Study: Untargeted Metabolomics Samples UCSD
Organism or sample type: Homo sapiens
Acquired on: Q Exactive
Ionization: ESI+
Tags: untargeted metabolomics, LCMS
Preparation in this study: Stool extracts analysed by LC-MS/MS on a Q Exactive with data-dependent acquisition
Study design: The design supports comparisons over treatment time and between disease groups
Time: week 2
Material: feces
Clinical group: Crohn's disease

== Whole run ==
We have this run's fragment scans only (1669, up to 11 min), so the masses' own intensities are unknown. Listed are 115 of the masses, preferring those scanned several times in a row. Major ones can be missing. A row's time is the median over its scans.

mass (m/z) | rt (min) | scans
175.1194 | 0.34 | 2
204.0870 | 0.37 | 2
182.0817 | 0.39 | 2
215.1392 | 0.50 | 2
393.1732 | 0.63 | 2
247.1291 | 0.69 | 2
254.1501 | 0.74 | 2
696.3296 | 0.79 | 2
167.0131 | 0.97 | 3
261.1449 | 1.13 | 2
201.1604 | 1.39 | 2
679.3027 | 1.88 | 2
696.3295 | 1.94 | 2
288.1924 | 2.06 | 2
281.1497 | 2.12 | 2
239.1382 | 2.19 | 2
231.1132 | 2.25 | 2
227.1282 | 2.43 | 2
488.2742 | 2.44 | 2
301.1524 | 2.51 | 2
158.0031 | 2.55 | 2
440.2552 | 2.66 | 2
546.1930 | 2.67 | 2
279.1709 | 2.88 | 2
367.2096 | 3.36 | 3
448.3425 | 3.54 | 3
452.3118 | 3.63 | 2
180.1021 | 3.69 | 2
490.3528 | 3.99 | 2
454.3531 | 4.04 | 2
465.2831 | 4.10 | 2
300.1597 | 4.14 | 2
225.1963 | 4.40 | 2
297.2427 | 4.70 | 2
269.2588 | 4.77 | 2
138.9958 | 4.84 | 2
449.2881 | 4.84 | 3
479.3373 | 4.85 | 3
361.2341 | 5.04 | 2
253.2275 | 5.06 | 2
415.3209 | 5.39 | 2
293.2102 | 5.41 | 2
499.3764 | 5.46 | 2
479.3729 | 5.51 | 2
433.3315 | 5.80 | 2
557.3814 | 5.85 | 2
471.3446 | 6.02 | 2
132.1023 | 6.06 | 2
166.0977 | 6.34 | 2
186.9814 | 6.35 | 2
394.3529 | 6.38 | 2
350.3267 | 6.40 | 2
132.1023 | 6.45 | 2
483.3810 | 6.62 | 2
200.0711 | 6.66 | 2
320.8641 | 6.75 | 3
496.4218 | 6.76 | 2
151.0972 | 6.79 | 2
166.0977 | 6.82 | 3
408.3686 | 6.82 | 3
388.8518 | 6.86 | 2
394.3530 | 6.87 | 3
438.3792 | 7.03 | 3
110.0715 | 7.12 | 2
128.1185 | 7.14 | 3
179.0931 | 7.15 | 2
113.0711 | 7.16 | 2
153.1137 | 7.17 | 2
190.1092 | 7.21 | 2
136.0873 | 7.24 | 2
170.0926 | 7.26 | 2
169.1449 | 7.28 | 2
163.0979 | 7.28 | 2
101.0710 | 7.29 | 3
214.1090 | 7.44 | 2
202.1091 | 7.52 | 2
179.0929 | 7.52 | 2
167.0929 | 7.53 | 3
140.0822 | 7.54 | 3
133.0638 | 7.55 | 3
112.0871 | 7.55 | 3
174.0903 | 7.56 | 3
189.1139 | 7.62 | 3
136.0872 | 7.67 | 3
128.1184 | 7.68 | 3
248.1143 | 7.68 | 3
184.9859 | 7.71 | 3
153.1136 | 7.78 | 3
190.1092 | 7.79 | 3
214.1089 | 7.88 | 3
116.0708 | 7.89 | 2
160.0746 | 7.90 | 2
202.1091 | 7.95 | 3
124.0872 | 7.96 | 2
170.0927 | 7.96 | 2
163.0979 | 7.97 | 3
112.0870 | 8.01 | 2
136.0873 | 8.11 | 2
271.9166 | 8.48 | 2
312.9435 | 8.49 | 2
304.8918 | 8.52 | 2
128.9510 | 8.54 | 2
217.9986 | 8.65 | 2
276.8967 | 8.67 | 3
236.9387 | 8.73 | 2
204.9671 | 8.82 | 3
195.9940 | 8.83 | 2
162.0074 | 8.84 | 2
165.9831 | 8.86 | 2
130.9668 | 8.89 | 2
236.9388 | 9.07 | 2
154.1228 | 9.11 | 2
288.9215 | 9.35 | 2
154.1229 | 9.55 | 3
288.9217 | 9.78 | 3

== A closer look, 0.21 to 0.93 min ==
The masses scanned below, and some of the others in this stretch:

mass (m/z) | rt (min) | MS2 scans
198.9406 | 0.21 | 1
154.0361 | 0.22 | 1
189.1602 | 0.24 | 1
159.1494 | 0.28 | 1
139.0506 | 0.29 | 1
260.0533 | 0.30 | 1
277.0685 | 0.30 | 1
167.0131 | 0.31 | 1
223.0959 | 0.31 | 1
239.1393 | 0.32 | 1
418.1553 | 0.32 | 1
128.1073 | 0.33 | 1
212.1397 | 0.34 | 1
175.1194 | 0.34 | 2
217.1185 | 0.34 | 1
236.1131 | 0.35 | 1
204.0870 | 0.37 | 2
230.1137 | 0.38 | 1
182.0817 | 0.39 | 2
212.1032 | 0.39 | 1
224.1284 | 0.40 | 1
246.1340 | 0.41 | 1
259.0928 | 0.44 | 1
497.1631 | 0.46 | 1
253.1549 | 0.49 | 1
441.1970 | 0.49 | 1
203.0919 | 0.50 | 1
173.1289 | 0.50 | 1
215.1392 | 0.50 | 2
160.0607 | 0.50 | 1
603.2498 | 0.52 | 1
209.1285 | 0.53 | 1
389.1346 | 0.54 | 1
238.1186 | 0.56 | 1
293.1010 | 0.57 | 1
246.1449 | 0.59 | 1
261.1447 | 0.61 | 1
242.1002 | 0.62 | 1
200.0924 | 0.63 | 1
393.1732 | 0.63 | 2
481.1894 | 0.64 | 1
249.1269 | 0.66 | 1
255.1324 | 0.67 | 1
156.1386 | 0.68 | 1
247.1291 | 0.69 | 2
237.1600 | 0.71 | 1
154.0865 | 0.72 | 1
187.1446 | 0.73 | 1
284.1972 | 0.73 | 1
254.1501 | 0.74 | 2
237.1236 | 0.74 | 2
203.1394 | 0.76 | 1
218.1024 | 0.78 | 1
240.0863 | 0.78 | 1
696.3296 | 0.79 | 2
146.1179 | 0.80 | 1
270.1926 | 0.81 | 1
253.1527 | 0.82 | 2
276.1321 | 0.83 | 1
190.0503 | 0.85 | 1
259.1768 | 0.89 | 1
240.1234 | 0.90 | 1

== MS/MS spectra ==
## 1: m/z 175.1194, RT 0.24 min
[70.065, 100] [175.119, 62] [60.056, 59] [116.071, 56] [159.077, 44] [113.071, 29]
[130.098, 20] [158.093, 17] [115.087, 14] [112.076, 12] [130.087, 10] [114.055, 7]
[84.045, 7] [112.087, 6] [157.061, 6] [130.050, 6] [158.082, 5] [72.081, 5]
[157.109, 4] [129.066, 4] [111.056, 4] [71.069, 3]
[M+H]+ of C6H14N4O2. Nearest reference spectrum Arginine, N=C(N)NCCCC(N)C(=O)O; the fit is partial, so an isomer is as likely. (Organic acids and derivatives / Carboxylic acids and derivatives).
Annotated peaks: 175.119 C6H15N4O2+ (precursor); 158.093 C6H12N3O2+; 157.109 C6H13N4O+; 130.098 C5H12N3O+; 116.071 C5H10NO2+; 115.087 C5H11N2O+; 113.071 C5H9N2O+; 112.087 C5H10N3+; 72.081 C4H10N+; 70.065 C4H8N+

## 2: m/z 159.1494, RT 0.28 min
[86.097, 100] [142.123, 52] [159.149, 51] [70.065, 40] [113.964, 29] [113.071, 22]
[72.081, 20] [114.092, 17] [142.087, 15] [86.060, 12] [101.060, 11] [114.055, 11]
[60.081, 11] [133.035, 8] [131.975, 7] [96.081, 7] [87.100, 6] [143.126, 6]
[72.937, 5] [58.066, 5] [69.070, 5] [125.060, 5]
Formula C8H18N2O, ion [M+H]+. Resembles C3:0 Cadaverine (CCC(=O)NCCCCCN) but not peak for peak; possibly an isomer.
Annotated peaks: 159.149 C8H19N2O+ (precursor); 142.123 C8H16NO+; 114.092 C6H12NO+; 96.081 C6H10N+; 86.097 C5H12N+; 86.060 C4H8NO+; 72.081 C4H10N+; 70.065 C4H8N+; 69.070 C5H9+; 60.081 C3H10N+; 58.066 C3H8N+

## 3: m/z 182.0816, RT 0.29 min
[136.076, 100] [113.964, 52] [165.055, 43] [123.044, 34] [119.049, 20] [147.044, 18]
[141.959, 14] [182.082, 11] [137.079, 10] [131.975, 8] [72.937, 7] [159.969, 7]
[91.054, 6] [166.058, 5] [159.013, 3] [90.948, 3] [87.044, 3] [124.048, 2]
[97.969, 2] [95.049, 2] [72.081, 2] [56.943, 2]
Best structure, with high confidence: Tyrosine, NC(Cc1ccc(O)cc1)C(=O)O (C9H11NO3, [M+H]+). Class: Carboxylic acids and derivatives.
Possible structures for C9H11NO3 [M+H]+ (probability): Tyrosine, NC(Cc1ccc(O)cc1)C(=O)O, p=0.94; something else, p=0.06
Annotated peaks: 182.082 C9H12NO3+ (precursor); 165.055 C9H9O3+; 147.044 C9H7O2+; 136.076 C8H10NO+ tyrosine immonium; 123.044 C7H7O2+; 119.049 C8H7O+; 91.054 C7H7+ benzyl/tropylium

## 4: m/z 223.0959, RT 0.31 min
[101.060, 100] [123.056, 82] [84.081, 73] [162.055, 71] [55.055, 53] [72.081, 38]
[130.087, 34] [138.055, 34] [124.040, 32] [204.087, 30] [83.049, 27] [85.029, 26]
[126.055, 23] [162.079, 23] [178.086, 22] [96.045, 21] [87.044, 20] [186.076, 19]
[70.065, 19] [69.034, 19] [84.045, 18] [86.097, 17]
Low-mass fragments fit 130.087 C6H12NO2+, 101.060 C5H9O2+, 87.044 C4H7O2+, 86.097 C5H12N+, 85.029 C4H5O2+, 84.081 C5H10N+, 84.045 C4H6NO+, 83.049 C5H7O+, 72.081 C4H10N+, 70.065 C4H8N+, 69.034 C4H5O+, 55.055 C4H7+. Often a marker: 86.097 (leucine or isoleucine immonium), 84.081 (lysine or pipecolate immonium), 84.045 (glutamate or glutamine fragment); isomers are possible. No confident formula. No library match.

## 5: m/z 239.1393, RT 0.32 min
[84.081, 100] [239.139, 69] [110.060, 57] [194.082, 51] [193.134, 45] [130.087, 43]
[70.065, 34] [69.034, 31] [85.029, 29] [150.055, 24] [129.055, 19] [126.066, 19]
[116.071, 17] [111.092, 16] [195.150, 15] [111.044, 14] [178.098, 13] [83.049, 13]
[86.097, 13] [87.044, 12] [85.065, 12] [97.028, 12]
The ion is C12H19N2O3+.
Possible structures for C12H18N2O3 [M+H]+ (probability): 2-amino-6-(2-methyl-4-oxopyridin-1-yl)hexanoic acid, Cc1cc(=O)ccn1CCCCC(N)C(=O)O, p=0.14; NC(CCCCNc1ccc(O)cc1)C(=O)O (in silico), p=0.09; something else, p=0.77
Annotated peaks: 239.139 C12H19N2O3+ (precursor); 195.150 C11H19N2O+; 194.082 C10H12NO3+; 193.134 C11H17N2O+; 150.055 C8H8NO2+; 130.087 C6H12NO2+; 129.055 C6H9O3+; 116.071 C5H10NO2+; 111.092 C6H11N2+; 111.044 C6H7O2+; 110.060 C6H8NO+; 97.028 C5H5O2+; 87.044 C4H7O2+; 86.097 C5H12N+; 85.065 C5H9O+; 85.029 C4H5O2+; 84.081 C5H10N+; 83.049 C5H7O+; 70.065 C4H8N+; 69.034 C4H5O+

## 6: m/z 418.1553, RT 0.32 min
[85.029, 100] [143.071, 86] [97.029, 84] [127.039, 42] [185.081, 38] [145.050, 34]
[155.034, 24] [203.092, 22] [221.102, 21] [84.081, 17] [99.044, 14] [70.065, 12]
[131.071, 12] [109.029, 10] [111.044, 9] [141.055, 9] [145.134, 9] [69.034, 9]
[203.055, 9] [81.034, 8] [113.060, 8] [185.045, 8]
Likely formula C14H24O13 ([M+NH4]+, ion C14H28NO13+).
Annotated peaks: 221.102 C9H17O6+; 203.092 C9H15O5+; 203.055 C8H11O6+; 185.081 C9H13O4+; 185.045 C8H9O5+; 155.034 C7H7O4+; 145.050 C6H9O4+; 143.071 C7H11O3+; 141.055 C7H9O3+; 131.071 C6H11O3+; 127.039 C6H7O3+; 113.060 C6H9O2+; 111.044 C6H7O2+; 109.029 C6H5O2+; 99.044 C5H7O2+; 97.029 C5H5O2+; 85.029 C4H5O2+; 81.034 C5H5O+; 69.034 C4H5O+

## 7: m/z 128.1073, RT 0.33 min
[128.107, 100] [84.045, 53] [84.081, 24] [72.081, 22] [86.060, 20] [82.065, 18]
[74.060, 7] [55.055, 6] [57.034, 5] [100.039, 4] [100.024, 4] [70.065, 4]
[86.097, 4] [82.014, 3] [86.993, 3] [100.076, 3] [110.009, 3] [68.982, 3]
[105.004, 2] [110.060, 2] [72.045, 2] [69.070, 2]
The ion is C7H14NO+.
Annotated peaks: 128.107 C7H14NO+ (precursor); 100.076 C5H10NO+; 86.097 C5H12N+; 86.060 C4H8NO+; 84.081 C5H10N+; 84.045 C4H6NO+; 82.065 C5H8N+; 74.060 C3H8NO+; 72.081 C4H10N+; 70.065 C4H8N+; 57.034 C3H5O+; 55.055 C4H7+

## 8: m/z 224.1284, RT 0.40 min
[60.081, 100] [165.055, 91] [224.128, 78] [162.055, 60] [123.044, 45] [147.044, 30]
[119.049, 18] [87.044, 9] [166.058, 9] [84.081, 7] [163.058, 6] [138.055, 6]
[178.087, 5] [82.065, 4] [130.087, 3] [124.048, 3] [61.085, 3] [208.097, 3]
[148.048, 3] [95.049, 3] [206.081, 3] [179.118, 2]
The ion is C12H18NO3+. Class: Carboxylic acids and derivatives.
Annotated peaks: 224.128 C12H18NO3+ (precursor); 178.087 C10H12NO2+; 165.055 C9H9O3+; 162.055 C9H8NO2+; 147.044 C9H7O2+; 138.055 C7H8NO2+; 123.044 C7H7O2+; 119.049 C8H7O+; 87.044 C4H7O2+; 84.081 C5H10N+; 82.065 C5H8N+; 60.081 C3H10N+

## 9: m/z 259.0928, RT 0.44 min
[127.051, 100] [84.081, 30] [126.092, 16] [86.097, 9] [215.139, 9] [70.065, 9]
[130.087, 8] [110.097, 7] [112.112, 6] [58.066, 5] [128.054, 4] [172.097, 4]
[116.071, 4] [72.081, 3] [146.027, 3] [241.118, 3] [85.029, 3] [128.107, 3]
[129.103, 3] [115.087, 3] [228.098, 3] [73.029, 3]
Likely formula C10H14N2O6 ([M+H]+, ion C10H15N2O6+).
Annotated peaks: 172.097 C8H14NO3+; 130.087 C6H12NO2+; 127.051 C5H7N2O2+; 126.092 C7H12NO+; 116.071 C5H10NO2+; 112.112 C7H14N+; 110.097 C7H12N+; 86.097 C5H12N+; 84.081 C5H10N+; 70.065 C4H8N+; 58.066 C3H8N+

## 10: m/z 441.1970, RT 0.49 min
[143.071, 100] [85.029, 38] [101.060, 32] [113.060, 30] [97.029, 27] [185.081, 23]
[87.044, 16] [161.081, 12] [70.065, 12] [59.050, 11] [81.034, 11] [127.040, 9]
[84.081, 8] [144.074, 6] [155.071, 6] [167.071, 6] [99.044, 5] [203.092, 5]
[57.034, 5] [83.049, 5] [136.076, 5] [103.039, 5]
Formula only (level 4): C18H32O12, [M+H]+.
Annotated peaks: 203.092 C9H15O5+; 185.081 C9H13O4+; 167.071 C9H11O3+; 161.081 C7H13O4+; 155.071 C8H11O3+; 143.071 C7H11O3+; 127.040 C6H7O3+; 113.060 C6H9O2+; 103.039 C4H7O3+; 101.060 C5H9O2+; 99.044 C5H7O2+; 97.029 C5H5O2+; 87.044 C4H7O2+; 85.029 C4H5O2+; 83.049 C5H7O+; 81.034 C5H5O+; 59.050 C3H7O+; 57.034 C3H5O+

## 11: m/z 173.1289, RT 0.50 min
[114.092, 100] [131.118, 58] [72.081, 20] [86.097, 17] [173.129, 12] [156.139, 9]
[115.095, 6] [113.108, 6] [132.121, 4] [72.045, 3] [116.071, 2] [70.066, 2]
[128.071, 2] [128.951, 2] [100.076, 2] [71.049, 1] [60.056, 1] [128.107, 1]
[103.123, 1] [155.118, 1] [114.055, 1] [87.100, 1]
The ion is C8H17N2O2+. Class: Carboxylic acids and derivatives. Possibly formed in the source.
Annotated peaks: 173.129 C8H17N2O2+ (precursor); 131.118 C6H15N2O+; 114.092 C6H12NO+; 113.108 C6H13N2+; 86.097 C5H12N+; 72.081 C4H10N+

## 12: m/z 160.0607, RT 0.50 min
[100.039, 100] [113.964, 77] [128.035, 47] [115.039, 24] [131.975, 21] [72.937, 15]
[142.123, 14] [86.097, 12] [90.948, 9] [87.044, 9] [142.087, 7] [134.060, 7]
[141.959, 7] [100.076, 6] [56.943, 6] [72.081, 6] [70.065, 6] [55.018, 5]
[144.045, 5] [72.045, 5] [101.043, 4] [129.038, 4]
Likely formula C6H9NO4 ([M+H]+, ion C6H10NO4+).
Possible structures for C6H9NO4 [M+H]+ (probability): COC(=O)CCC(=O)C(N)=O (in silico), p=0.17; something else, p=0.83
Annotated peaks: 128.035 C5H6NO3+; 115.039 C5H7O3+; 100.039 C4H6NO2+; 87.044 C4H7O2+; 72.081 C4H10N+; 72.045 C3H6NO+; 70.065 C4H8N+; 55.018 C3H3O+

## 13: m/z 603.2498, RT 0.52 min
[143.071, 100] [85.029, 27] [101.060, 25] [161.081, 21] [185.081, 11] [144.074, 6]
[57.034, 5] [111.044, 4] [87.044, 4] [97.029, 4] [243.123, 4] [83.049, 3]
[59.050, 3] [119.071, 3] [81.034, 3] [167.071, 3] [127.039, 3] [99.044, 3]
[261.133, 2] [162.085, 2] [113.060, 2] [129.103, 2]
Tentative composition C24H43O17+.
Annotated peaks: 185.081 C9H13O4+; 161.081 C7H13O4+; 143.071 C7H11O3+; 111.044 C6H7O2+; 101.060 C5H9O2+; 87.044 C4H7O2+; 85.029 C4H5O2+; 57.034 C3H5O+

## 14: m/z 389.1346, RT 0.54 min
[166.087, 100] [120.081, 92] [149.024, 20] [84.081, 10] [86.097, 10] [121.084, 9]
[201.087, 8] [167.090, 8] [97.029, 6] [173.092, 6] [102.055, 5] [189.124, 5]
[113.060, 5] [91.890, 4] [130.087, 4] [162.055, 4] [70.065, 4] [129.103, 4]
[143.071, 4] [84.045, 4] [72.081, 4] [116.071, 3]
Tentative formulas, best first: C19H21N2O7+, score 0.75. The first would be C19H20N2O7 as [M+H]+. Under C19H21N2O7+: peaks explained: 201.087 C8H13N2O4+, 173.092 C7H13N2O3+, 166.087 C9H12NO2+, 162.055 C9H8NO2+, 149.024 C8H5O3+, 130.087 C6H12NO2+, 129.103 C6H13N2O+, 120.081 C8H10N+, 113.060 C6H9O2+, 102.055 C4H8NO2+, 97.029 C5H5O2+, 86.097 C5H12N+, 84.081 C5H10N+, 70.065 C4H8N+. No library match.

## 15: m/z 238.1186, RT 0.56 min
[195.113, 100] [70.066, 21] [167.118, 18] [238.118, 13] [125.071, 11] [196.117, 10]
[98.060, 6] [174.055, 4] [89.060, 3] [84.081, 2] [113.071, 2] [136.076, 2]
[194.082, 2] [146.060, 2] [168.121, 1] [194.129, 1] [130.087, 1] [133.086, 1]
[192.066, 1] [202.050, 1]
The ion is C11H16N3O3+.
Annotated peaks: 238.118 C11H16N3O3+ (precursor); 195.113 C10H15N2O2+; 174.055 C10H8NO2+; 167.118 C9H15N2O+; 125.071 C6H9N2O+; 98.060 C5H8NO+; 70.066 C4H8N+

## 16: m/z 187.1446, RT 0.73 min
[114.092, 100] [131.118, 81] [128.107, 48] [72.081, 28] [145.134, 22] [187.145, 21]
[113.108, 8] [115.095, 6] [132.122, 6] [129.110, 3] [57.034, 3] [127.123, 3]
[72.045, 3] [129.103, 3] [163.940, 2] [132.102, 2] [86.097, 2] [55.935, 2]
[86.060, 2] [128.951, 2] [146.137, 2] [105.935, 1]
The ion is C9H19N2O2+. Class: Carboxylic acids and derivatives. Possibly formed in the source.
Annotated peaks: 187.145 C9H19N2O2+ (precursor); 145.134 C7H17N2O+; 131.118 C6H15N2O+; 128.107 C7H14NO+; 114.092 C6H12NO+; 113.108 C6H13N2+; 72.081 C4H10N+

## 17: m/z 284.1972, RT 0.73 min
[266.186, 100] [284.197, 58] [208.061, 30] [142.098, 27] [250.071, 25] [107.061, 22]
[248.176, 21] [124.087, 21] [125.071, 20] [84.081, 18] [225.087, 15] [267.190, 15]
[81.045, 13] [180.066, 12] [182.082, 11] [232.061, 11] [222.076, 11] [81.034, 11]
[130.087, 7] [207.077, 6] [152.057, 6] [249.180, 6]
Likely formula C14H25N3O3 ([M+H]+, ion C14H26N3O3+).
Possible structures for C14H25N3O3 [M+H]+ (probability): CCCCCC(O)CC(=O)NC(CO)Cc1cnc[nH]1 (in silico), p=0.06; O=C(CCCCCCCO)NC(CO)Cc1cnc[nH]1 (in silico), p=0.03; CCC(O)CCCCC(=O)NC(CO)Cc1cnc[nH]1 (in silico), p=0.03; something else, p=0.88
Annotated peaks: 284.197 C14H26N3O3+ (precursor); 266.186 C14H24N3O2+; 248.176 C14H22N3O+; 182.082 C9H12NO3+; 142.098 C6H12N3O+; 130.087 C6H12NO2+; 125.071 C6H9N2O+; 124.087 C6H10N3+; 107.061 C6H7N2+; 84.081 C5H10N+; 81.045 C4H5N2+; 81.034 C5H5O+

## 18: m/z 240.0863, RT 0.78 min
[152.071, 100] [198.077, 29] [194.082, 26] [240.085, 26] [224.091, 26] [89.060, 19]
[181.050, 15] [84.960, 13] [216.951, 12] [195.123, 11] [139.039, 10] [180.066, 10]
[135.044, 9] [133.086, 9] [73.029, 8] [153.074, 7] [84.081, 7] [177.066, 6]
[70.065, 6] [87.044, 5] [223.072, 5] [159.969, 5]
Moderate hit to N-Acetyl-3-hydroxy-L-tyrosine, CC(=O)NC(Cc1ccc(O)c(O)c1)C(=O)O; C11H13NO5 as [M+H]+. The formula is firmer than the structure. Compound class: Organic acids and derivatives / Carboxylic acids and derivatives.
Annotated peaks: 240.085 C11H14NO5+ (precursor); 198.077 C9H12NO4+; 194.082 C10H12NO3+; 181.050 C9H9O4+; 180.066 C9H10NO3+; 152.071 C8H10NO2+; 139.039 C7H7O3+; 135.044 C8H7O2+; 87.044 C4H7O2+; 84.081 C5H10N+; 70.065 C4H8N+

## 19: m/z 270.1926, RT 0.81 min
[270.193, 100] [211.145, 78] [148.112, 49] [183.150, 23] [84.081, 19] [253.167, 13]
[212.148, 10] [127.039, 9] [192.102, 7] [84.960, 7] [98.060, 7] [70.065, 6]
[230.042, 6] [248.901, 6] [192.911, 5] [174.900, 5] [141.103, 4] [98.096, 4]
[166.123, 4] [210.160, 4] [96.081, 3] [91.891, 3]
Likely formula C12H23N5O2 ([M+H]+, ion C12H24N5O2+).
Possible structures for C12H23N5O2 [M+H]+ (probability): cyclo(L-Leu-Arg), CC(C)CC1NC(=O)C(CCCNC(=N)N)NC1=O, p=0.46; CCC(C)C1NC(=O)C(CCCNC(=N)N)NC1=O (in silico), p=0.05; something else, p=0.49
Annotated peaks: 270.193 C12H24N5O2+ (precursor); 253.167 C12H21N4O2+; 211.145 C11H19N2O2+; 210.160 C11H20N3O+; 183.150 C10H19N2O+; 166.123 C10H16NO+; 148.112 C10H14N+; 141.103 C7H13N2O+; 98.096 C6H12N+; 98.060 C5H8NO+; 96.081 C6H10N+; 84.081 C5H10N+; 70.065 C4H8N+

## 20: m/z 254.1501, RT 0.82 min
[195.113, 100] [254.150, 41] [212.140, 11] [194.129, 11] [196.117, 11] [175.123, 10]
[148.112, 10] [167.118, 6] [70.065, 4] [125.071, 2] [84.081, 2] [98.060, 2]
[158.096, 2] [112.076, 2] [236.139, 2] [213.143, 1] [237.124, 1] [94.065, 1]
The ion is C12H20N3O3+. Class: Carboxylic acids and derivatives.
Annotated peaks: 254.150 C12H20N3O3+ (precursor); 212.140 C10H18N3O2+; 195.113 C10H15N2O2+; 194.129 C10H16N3O+; 175.123 C11H15N2+; 167.118 C9H15N2O+; 148.112 C10H14N+

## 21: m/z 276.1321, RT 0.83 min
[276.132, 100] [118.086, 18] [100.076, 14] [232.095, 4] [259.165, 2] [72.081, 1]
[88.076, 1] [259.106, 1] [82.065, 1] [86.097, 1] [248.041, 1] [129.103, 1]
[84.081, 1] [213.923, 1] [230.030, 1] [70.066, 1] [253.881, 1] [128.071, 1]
Likely formula C12H19N3O3 ([M+Na]+, ion C12H19N3NaO3+). Class: Carboxylic acids and derivatives. This ion alone may not settle the call.
Annotated peaks: 276.132 C12H19N3NaO3+ (precursor); 259.106 C12H16N2NaO3+; 232.095 C11H15NNaO3+; 129.103 C6H13N2O+; 118.086 C5H12NO2+; 100.076 C5H10NO+; 88.076 C4H10NO+; 86.097 C5H12N+; 84.081 C5H10N+; 82.065 C5H8N+; 72.081 C4H10N+

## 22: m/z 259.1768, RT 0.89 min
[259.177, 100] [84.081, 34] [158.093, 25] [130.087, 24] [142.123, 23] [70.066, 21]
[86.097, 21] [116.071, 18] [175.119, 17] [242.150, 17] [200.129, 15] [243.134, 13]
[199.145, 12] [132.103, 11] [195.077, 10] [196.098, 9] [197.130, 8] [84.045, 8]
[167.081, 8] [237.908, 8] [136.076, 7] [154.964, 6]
Likely formula C11H22N4O3 ([M+H]+, ion C11H23N4O3+). Class: Carboxylic acids and derivatives.
Possible structures for C11H22N4O3 [M+H]+ (probability): Arg-C5:0, CCCCC(=O)NC(CCCNC(=N)N)C(=O)O (in silico), p=0.11; CC(C)CC(=O)NC(CCCNC(=N)N)C(=O)O (in silico), p=0.04; something else, p=0.85
Annotated peaks: 259.177 C11H23N4O3+ (precursor); 242.150 C11H20N3O3+; 200.129 C10H18NO3+; 199.145 C10H19N2O2+; 197.130 C10H17N2O2+; 175.119 C6H15N4O2+; 167.081 C8H11N2O2+; 158.093 C6H12N3O2+; 142.123 C8H16NO+; 136.076 C8H10NO+; 132.103 C6H14NO2+; 130.087 C6H12NO2+; 116.071 C5H10NO2+; 86.097 C5H12N+; 84.081 C5H10N+; 84.045 C4H6NO+; 70.066 C4H8N+

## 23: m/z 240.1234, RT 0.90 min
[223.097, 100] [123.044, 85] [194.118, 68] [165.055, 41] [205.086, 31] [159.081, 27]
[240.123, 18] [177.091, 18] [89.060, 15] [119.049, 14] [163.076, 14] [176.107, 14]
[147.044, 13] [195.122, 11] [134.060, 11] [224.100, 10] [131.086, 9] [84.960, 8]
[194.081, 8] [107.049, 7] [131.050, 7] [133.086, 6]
The ion is C12H18NO4+. Class: Carboxylic acids and derivatives.
Annotated peaks: 240.123 C12H18NO4+ (precursor); 223.097 C12H15O4+; 205.086 C12H13O3+; 194.118 C11H16NO2+; 194.081 C10H12NO3+; 177.091 C11H13O2+; 176.107 C11H14NO+; 165.055 C9H9O3+; 163.076 C10H11O2+; 159.081 C11H11O+; 147.044 C9H7O2+; 134.060 C8H8NO+; 133.086 C6H13O3+; 131.086 C10H11+; 131.050 C9H7O+; 123.044 C7H7O2+; 119.049 C8H7O+; 107.049 C7H7O+; 89.060 C4H9O2+

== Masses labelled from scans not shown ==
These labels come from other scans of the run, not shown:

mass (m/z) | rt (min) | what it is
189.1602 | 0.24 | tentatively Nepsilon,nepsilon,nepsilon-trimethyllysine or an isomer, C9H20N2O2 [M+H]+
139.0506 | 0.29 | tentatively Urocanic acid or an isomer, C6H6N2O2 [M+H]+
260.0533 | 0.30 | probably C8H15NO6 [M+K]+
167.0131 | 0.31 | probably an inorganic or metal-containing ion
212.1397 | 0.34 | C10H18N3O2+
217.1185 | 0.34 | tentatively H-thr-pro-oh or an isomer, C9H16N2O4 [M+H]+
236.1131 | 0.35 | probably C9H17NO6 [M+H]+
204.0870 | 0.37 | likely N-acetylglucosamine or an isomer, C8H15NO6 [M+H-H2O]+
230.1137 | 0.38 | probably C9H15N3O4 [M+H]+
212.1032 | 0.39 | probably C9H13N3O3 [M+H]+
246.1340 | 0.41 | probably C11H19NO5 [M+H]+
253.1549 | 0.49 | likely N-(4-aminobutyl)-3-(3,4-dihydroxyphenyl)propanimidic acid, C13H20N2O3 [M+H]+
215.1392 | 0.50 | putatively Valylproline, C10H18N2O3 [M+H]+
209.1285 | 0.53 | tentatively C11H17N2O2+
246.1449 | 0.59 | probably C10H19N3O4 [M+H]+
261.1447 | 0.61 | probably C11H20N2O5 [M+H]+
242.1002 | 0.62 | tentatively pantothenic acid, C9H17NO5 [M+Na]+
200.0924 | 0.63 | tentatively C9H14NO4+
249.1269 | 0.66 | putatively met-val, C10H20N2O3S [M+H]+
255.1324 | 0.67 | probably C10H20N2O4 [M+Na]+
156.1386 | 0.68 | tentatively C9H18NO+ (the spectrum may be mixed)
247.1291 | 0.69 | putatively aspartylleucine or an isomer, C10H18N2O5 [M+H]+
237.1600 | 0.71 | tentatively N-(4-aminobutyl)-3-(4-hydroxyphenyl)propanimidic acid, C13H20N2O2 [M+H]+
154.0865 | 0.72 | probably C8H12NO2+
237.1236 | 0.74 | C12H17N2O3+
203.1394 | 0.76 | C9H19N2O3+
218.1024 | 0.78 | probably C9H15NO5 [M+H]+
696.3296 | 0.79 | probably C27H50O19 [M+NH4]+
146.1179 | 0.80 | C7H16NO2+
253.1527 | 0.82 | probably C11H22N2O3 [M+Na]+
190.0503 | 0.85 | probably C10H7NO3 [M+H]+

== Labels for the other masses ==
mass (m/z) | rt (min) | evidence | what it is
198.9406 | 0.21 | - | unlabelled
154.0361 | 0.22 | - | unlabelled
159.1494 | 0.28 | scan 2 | tentatively C3:0 Cadaverine or an isomer, C8H18N2O [M+H]+
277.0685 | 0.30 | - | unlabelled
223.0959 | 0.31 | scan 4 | unlabelled
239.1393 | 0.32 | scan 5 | C12H19N2O3+
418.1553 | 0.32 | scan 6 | probably C14H24O13 [M+NH4]+
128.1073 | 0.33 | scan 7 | C7H14NO+
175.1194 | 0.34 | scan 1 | tentatively Arginine or an isomer, C6H14N4O2 [M+H]+
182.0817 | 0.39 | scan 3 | Tyrosine, C9H11NO3 [M+H]+
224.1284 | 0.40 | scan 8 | C12H18NO3+
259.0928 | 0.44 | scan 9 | probably C10H14N2O6 [M+H]+
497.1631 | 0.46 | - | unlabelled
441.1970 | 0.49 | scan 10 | probably C18H32O12 [M+H]+
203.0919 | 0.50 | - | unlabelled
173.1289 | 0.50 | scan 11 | C8H17N2O2+
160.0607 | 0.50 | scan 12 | probably C6H9NO4 [M+H]+
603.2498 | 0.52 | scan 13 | tentatively C24H43O17+
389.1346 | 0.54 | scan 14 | unlabelled
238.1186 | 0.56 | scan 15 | C11H16N3O3+
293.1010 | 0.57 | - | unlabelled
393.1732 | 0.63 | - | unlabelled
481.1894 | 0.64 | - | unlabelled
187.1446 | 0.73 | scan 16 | C9H19N2O2+
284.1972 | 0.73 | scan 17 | probably C14H25N3O3 [M+H]+
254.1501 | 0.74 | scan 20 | C12H20N3O3+
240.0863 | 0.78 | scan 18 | tentatively N-Acetyl-3-hydroxy-L-tyrosine or an isomer, C11H13NO5 [M+H]+
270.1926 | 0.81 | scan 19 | probably C12H23N5O2 [M+H]+
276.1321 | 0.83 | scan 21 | probably C12H19N3O3 [M+Na]+
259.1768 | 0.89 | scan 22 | probably C11H22N4O3 [M+H]+
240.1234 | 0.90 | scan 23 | C12H18NO4+